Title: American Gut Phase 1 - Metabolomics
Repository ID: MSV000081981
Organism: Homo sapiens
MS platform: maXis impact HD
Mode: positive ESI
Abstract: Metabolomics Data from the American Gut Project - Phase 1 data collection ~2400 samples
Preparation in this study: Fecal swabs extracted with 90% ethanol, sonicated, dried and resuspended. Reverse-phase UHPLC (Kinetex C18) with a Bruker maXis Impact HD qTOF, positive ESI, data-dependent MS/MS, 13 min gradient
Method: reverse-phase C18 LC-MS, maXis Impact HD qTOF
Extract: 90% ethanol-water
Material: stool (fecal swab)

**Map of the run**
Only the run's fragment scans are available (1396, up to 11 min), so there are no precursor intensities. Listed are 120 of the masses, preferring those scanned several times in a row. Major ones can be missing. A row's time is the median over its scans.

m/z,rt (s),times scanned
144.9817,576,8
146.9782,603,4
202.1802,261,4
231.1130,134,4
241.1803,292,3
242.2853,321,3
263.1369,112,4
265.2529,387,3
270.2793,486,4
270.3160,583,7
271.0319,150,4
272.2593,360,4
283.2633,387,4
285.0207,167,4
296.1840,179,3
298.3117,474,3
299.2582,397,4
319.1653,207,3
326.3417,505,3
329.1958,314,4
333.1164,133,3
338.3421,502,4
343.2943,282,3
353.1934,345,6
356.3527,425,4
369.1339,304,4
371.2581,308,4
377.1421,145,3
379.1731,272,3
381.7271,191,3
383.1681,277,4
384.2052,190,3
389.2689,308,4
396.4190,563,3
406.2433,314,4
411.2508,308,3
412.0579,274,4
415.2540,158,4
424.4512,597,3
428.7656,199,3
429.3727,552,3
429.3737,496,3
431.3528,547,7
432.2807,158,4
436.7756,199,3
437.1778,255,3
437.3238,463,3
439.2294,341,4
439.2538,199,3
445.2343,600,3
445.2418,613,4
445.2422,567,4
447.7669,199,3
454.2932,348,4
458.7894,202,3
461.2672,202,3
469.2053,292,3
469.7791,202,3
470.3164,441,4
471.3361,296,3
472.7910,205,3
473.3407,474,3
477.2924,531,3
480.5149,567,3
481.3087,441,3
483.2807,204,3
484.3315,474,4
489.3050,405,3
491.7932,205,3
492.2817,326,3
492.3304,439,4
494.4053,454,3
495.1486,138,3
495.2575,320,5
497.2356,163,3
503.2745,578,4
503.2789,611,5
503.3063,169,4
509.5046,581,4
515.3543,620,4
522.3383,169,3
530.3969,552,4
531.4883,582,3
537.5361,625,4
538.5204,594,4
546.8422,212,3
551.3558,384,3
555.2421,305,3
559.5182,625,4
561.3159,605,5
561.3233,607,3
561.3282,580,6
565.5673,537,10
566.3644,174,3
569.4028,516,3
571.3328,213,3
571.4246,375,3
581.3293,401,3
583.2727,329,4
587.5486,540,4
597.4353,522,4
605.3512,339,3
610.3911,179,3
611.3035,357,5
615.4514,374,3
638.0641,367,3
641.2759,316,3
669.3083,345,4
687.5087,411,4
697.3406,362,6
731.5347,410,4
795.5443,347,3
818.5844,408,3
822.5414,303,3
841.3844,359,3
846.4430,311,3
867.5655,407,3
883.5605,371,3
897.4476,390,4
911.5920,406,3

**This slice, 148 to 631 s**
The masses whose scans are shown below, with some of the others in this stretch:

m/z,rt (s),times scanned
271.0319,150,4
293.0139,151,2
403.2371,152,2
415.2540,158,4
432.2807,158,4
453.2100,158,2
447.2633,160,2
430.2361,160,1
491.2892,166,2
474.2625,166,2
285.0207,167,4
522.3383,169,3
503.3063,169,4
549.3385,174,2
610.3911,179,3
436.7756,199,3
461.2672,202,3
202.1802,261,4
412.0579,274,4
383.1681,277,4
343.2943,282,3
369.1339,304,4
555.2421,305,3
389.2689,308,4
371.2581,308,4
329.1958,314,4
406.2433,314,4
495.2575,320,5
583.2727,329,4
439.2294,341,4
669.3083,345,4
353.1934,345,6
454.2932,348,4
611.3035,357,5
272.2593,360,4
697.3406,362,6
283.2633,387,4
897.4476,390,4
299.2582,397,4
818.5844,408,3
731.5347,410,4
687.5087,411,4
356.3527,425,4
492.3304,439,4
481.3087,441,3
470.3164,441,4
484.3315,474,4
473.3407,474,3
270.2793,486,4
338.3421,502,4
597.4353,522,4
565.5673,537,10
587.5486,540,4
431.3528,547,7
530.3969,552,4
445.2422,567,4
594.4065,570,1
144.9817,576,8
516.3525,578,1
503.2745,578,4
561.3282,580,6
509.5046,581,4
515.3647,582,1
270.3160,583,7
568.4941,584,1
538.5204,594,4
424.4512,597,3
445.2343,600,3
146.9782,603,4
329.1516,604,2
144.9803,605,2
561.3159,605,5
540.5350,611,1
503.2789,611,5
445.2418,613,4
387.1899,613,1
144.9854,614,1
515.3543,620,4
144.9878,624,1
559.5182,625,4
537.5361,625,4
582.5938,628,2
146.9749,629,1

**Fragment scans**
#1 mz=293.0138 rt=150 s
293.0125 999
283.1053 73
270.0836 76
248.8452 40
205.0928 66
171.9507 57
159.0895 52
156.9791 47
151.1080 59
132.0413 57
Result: Tentative composition C9H10N4NaO2S2+. A better scan would help confirm this.

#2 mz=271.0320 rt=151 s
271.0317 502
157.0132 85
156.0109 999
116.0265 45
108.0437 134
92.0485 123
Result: Neutral formula C9H10N4O2S2 ([M+H]+); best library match sulfamethizole, SMILES Cc1nnc(NS(=O)(=O)c2ccc(N)cc2)s1.
Peak formulas, by exact mass:
m/z 92.0485 C6H6N+
m/z 108.0437 C6H6NO+
m/z 116.0265 C3H6N3S+
m/z 156.0109 C6H6NO2S+
m/z 271.0317 precursor

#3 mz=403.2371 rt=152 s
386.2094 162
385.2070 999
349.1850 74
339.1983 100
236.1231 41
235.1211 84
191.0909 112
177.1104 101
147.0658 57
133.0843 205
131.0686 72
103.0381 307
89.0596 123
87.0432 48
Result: Likely magnesium adduct ion: MgC14H36N4O6Na+. Estimated probability 0.73.

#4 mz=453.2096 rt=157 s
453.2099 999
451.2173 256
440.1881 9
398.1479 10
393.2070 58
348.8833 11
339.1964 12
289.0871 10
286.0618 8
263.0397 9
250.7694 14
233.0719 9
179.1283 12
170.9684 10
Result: Tentative composition C18H38KO10+. Another ion of the same compound would help confirm this.

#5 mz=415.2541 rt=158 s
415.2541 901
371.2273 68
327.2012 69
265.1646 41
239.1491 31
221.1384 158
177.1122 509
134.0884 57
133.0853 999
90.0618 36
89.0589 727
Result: Level 2: Nonaethylene glycol | C18H38O10 | [M+H]+ | O(CCOCCOCCOCCO)CCOCCOCCOCCOCCO. Class: Organic oxygen compounds > Organooxygen compounds.
Peak formulas, by exact mass:
m/z 89.0589 C4H9O2+
m/z 133.0853 C6H13O3+
m/z 177.1122 C8H17O4+
m/z 221.1384 C10H21O5+
m/z 239.1491 C10H23O6+
m/z 265.1646 C12H25O6+
m/z 327.2012 C14H31O8+ (C4H8O2 lost)
m/z 371.2273 C16H35O9+ (C2H4O lost)
m/z 415.2541 precursor

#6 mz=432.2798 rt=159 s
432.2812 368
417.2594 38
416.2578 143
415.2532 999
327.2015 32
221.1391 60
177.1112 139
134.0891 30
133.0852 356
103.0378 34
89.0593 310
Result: Comes out with scan 5, and the two masses fit one molecule, C18H38O10, as [M+H]+ there and [M+NH4]+ here. Likely Nonaethylene glycol, OCCOCCOCCOCCOCCOCCOCCOCCOCCO (C18H38O10, [M+NH4]+). Estimated probability 0.87. Likely class: Organooxygen compounds.
Ranked candidates for C18H38O10 [M+NH4]+:
Nonaethylene glycol, OCCOCCOCCOCCOCCOCCOCCOCCOCCO, p=0.87
other, p=0.13
Peak formulas, by exact mass:
m/z 89.0593 C4H9O2+
m/z 133.0852 C6H13O3+
m/z 177.1112 C8H17O4+
m/z 221.1391 C10H21O5+
m/z 415.2532 C18H39O10+ (NH3 lost)
m/z 432.2812 precursor

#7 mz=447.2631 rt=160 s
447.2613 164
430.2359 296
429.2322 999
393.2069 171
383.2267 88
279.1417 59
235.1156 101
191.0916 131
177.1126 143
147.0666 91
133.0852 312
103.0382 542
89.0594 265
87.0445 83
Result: Small ions: 103.0382 C4H7O3+, 89.0594 C4H9O2+, 87.0445 C4H7O2+. Commonly read as 89.0594 (polyethylene glycol unit), though other structures fit.

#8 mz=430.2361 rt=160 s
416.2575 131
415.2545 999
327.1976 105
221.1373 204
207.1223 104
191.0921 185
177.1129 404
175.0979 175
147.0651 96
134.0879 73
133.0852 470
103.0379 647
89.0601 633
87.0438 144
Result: Small ions: 103.0379 C4H7O3+, 89.0601 C4H9O2+, 87.0438 C4H7O2+. Commonly read as 89.0601 (polyethylene glycol unit), though other structures fit.

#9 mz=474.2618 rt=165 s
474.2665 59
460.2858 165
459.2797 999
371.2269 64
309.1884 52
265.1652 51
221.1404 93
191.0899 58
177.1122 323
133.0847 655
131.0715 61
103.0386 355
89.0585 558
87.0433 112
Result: Small ions: 103.0386 C4H7O3+, 89.0585 C4H9O2+, 87.0433 C4H7O2+. Commonly read as 89.0585 (polyethylene glycol unit), though other structures fit.

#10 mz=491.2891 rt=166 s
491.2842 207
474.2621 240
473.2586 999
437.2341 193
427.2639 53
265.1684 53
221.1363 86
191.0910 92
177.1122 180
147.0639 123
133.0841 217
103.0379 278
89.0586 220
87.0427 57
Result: Tentative composition C28H44O5P+. This spectrum alone may not be enough to confirm it.

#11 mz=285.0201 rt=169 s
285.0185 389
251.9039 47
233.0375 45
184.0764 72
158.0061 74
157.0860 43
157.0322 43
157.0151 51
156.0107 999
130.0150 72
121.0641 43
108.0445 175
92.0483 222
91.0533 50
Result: Likely Sulfachloropyridazine, Nc1ccc(S(=O)(=O)Nc2ccc(Cl)nn2)cc1 (C10H9ClN4O2S, [M+H]+). Estimated probability 0.86. Likely class: Benzene and substituted derivatives.
Ranked candidates for C10H9ClN4O2S [M+H]+:
Sulfachloropyridazine, Nc1ccc(S(=O)(=O)Nc2ccc(Cl)nn2)cc1, p=0.86
Sulfaclozine, Nc1ccc(S(=O)(=O)Nc2cncc(Cl)n2)cc1, p=0.04
other, p=0.10
Peak formulas, by exact mass:
m/z 91.0533 C7H7+
m/z 92.0483 C6H6N+
m/z 108.0445 C6H6NO+
m/z 121.0641 C8H9O+
m/z 156.0107 C6H6NO2S+
m/z 157.0322 C7H9O2S+
m/z 285.0185 precursor

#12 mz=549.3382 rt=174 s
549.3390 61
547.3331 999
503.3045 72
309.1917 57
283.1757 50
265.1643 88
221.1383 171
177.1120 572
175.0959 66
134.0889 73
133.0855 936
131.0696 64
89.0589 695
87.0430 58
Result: Small ions: 89.0589 C4H9O2+, 87.0430 C4H7O2+. Commonly read as 89.0589 (polyethylene glycol unit), though other structures fit.

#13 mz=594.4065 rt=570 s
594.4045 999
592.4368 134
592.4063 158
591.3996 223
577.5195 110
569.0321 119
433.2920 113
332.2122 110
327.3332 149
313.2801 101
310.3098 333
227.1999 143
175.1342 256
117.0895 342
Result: Not annotated.

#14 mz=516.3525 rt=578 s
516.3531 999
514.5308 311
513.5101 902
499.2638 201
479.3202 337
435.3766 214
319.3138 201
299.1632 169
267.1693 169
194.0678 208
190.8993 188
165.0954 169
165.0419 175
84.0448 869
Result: Small ions: 84.0448 C4H6NO+. Commonly read as 84.0448 (glutamate or glutamine fragment), though other structures fit.

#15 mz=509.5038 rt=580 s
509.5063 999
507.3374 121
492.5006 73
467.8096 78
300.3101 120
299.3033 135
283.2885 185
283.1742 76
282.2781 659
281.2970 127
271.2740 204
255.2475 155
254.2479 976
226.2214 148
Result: Tentative composition C32H65N2O2+. Estimated probability 0.59. Likely class: Fatty Acyls.
Ranked candidates for C32H64N2O2 [M+H]+:
N-[2-(tetradecanoylamino)ethyl]hexadecanamide, CCCCCCCCCCCCCCCC(=O)NCCNC(=O)CCCCCCCCCCCCC, p=0.14
N-[4-(tetradecanoylamino)butyl]tetradecanamide, CCCCCCCCCCCCCC(=O)NCCCCNC(=O)CCCCCCCCCCCCC, p=0.05
other, p=0.81
Peak formulas, by exact mass:
m/z 254.2479 C16H32NO+
m/z 271.2740 C16H35N2O+
m/z 282.2781 C18H36NO+
m/z 299.3033 C18H39N2O+
m/z 509.5063 precursor

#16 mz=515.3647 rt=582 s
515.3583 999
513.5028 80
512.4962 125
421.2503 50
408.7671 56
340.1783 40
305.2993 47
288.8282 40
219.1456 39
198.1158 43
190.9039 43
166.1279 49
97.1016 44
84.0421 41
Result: Small ions: 97.1016 C7H13+.

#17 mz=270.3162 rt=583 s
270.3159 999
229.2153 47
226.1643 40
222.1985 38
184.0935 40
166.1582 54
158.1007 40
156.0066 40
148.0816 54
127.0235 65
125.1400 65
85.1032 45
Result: Tentative composition C18H40N+.

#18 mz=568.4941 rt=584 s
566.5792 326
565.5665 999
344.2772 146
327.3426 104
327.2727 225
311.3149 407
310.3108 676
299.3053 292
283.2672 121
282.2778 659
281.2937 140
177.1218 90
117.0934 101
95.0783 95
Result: Tentative composition C34H66NO5+. Much of the strong signal is not assigned to this ion.

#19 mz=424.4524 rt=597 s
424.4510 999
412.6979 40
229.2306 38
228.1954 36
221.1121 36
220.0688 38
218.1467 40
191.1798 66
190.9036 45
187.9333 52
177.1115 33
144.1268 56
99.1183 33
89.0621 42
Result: Tentative composition C28H58NO+. A better scan would help confirm this.

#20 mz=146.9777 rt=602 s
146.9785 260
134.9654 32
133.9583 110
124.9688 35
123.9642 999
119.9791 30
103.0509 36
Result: Likely inorganic or metal-containing ion. Estimated probability 0.80.

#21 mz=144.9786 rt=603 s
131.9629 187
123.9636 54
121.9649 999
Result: Likely inorganic or metal-containing ion. Estimated probability 0.80.

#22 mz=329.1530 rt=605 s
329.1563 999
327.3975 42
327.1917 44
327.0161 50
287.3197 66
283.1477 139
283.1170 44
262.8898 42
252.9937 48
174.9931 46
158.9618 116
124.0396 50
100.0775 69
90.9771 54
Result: Precursor loses CH2O2 to 283.1477. Small ions: 124.0396 C6H6NO2+.

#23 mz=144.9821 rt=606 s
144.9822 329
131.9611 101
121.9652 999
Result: Likely inorganic or metal-containing ion. Estimated probability 0.80.

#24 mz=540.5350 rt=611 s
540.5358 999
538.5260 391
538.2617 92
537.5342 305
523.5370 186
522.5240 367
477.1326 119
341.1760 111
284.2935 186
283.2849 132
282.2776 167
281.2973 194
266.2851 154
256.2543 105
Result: Tentative composition C34H70NO3+.

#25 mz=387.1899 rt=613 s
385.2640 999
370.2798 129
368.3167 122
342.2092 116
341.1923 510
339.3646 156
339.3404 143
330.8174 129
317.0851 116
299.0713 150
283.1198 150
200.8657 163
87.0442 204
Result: Tentative composition C21H27N2O5+. A better scan would help confirm this.

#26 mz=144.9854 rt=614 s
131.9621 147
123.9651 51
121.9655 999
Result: Tentative composition C5H2N2NaS+. Much of the strong signal is not assigned to this ion.

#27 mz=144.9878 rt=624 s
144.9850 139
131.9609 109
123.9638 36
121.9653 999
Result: Likely inorganic or metal-containing ion. Estimated probability 0.80.

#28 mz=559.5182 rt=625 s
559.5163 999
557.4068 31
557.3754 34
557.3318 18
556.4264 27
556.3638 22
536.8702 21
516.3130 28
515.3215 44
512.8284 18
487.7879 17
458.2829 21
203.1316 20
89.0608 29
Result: Tentative composition C34H68N2NaO2+. Another ion of the same compound would help confirm this.

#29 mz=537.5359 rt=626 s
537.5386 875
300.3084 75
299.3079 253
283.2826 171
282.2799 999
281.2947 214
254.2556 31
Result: Formula candidates: C34H69N2O2+ 0.36.

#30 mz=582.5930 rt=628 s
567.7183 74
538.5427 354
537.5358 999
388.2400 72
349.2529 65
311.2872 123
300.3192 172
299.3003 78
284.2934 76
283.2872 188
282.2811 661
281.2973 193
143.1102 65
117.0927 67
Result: Tentatively N-[2-(hexadecanoylamino)ethyl]octadecanamide, CCCCCCCCCCCCCCCCCC(=O)NCCNC(=O)CCCCCCCCCCCCCCC or a related isomer (C36H72N2O2, [M+NH4]+). A better scan would help confirm this. Estimated probability 0.67.
Peak formulas, by exact mass:
m/z 537.5358 C34H69N2O2+ (C2H7N lost)

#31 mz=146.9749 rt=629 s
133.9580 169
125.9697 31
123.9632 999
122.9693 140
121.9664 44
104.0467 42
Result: Likely inorganic or metal-containing ion. Estimated probability 0.80.

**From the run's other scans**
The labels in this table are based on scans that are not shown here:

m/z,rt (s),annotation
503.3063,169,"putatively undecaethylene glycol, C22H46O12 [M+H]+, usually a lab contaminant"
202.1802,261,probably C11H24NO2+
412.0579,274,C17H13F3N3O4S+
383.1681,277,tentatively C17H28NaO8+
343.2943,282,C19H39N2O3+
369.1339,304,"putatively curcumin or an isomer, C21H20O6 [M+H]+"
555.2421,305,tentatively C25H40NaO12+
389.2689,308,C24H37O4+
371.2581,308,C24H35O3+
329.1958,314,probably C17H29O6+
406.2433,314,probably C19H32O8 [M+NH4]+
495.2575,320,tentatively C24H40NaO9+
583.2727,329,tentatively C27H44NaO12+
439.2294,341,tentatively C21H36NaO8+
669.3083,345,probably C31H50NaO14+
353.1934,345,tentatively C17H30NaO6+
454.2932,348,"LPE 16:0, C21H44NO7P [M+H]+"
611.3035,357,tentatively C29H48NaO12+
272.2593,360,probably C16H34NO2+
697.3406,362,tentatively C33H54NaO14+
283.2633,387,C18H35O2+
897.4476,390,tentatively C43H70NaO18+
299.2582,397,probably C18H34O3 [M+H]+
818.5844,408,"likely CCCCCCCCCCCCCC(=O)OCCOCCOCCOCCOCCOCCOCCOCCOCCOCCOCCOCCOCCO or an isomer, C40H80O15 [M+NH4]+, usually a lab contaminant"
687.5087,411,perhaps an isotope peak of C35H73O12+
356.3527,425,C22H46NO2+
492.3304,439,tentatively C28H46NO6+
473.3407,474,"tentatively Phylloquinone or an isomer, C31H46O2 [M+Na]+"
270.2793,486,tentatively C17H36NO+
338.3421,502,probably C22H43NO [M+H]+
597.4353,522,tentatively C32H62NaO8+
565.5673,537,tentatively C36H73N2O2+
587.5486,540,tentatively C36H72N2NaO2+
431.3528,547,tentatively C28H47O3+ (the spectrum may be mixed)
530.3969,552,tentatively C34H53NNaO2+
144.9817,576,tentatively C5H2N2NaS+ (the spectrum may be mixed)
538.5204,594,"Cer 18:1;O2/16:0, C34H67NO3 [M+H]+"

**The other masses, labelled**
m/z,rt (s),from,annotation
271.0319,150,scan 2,"putatively sulfamethizole, C9H10N4O2S2 [M+H]+, often an added standard"
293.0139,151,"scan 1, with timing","probably [M+Na]+ of the molecule that gives 271.0319 (putatively sulfamethizole), often an added standard"
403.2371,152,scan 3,"probably a magnesium adduct ion, in a PEG-type series, so probably a contaminant"
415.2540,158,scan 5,"putatively Nonaethylene glycol, C18H38O10 [M+H]+, usually a lab contaminant"
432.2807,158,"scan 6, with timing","probably [M+NH4]+ of the molecule that gives 415.2540 (putatively Nonaethylene glycol), usually a lab contaminant"
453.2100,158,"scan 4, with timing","probably [M+K]+ of the molecule that gives 415.2540 (putatively Nonaethylene glycol), usually a lab contaminant"
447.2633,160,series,"likely an ethoxylated polymer, one of a series 44.026 Da apart in neutral mass"
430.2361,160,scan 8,not assigned
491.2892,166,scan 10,"tentatively C28H44O5P+, in a PEG-type series, so probably a contaminant"
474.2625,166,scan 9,not assigned
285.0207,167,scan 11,"likely Sulfachloropyridazine, C10H9ClN4O2S [M+H]+, often an added standard"
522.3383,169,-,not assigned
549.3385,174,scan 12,not assigned
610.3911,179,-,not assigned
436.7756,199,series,"likely an ethoxylated polymer, one of a series 44.026 Da apart in neutral mass"
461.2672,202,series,"likely an ethoxylated polymer, one of a series 44.026 Da apart in neutral mass"
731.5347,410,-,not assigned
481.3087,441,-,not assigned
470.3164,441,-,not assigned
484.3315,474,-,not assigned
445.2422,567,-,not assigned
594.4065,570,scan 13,not assigned
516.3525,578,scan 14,not assigned
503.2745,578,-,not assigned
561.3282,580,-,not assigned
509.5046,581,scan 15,tentatively C32H65N2O2+
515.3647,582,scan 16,not assigned
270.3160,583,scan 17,tentatively C18H40N+
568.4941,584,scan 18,tentatively C34H66NO5+ (the spectrum may be mixed)
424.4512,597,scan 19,tentatively C28H58NO+
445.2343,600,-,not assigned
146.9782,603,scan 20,probably an inorganic or metal-containing ion
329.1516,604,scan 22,not assigned
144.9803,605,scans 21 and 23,probably an inorganic or metal-containing ion
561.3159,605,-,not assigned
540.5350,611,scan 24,tentatively C34H70NO3+
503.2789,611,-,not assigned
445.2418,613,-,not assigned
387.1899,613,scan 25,tentatively C21H27N2O5+
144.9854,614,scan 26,tentatively C5H2N2NaS+ (the spectrum may be mixed)
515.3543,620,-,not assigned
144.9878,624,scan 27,probably an inorganic or metal-containing ion
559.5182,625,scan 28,tentatively C34H68N2NaO2+
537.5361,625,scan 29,not assigned
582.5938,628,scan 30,"tentatively N-[2-(hexadecanoylamino)ethyl]octadecanamide or an isomer, C36H72N2O2 [M+NH4]+, usually a lab contaminant"
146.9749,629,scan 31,probably an inorganic or metal-containing ion

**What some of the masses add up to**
- At 150 s, 2 masses probably come from one molecule, putatively sulfamethizole (C9H10N4O2S2), often an added standard: 271.0319 [M+H]+ and 293.0139 [M+Na]+.
- At 158 s, 3 masses probably come from one molecule, putatively Nonaethylene glycol (C18H38O10), usually a lab contaminant: 415.2540 [M+H]+, 432.2807 [M+NH4]+ and 453.2100 [M+K]+.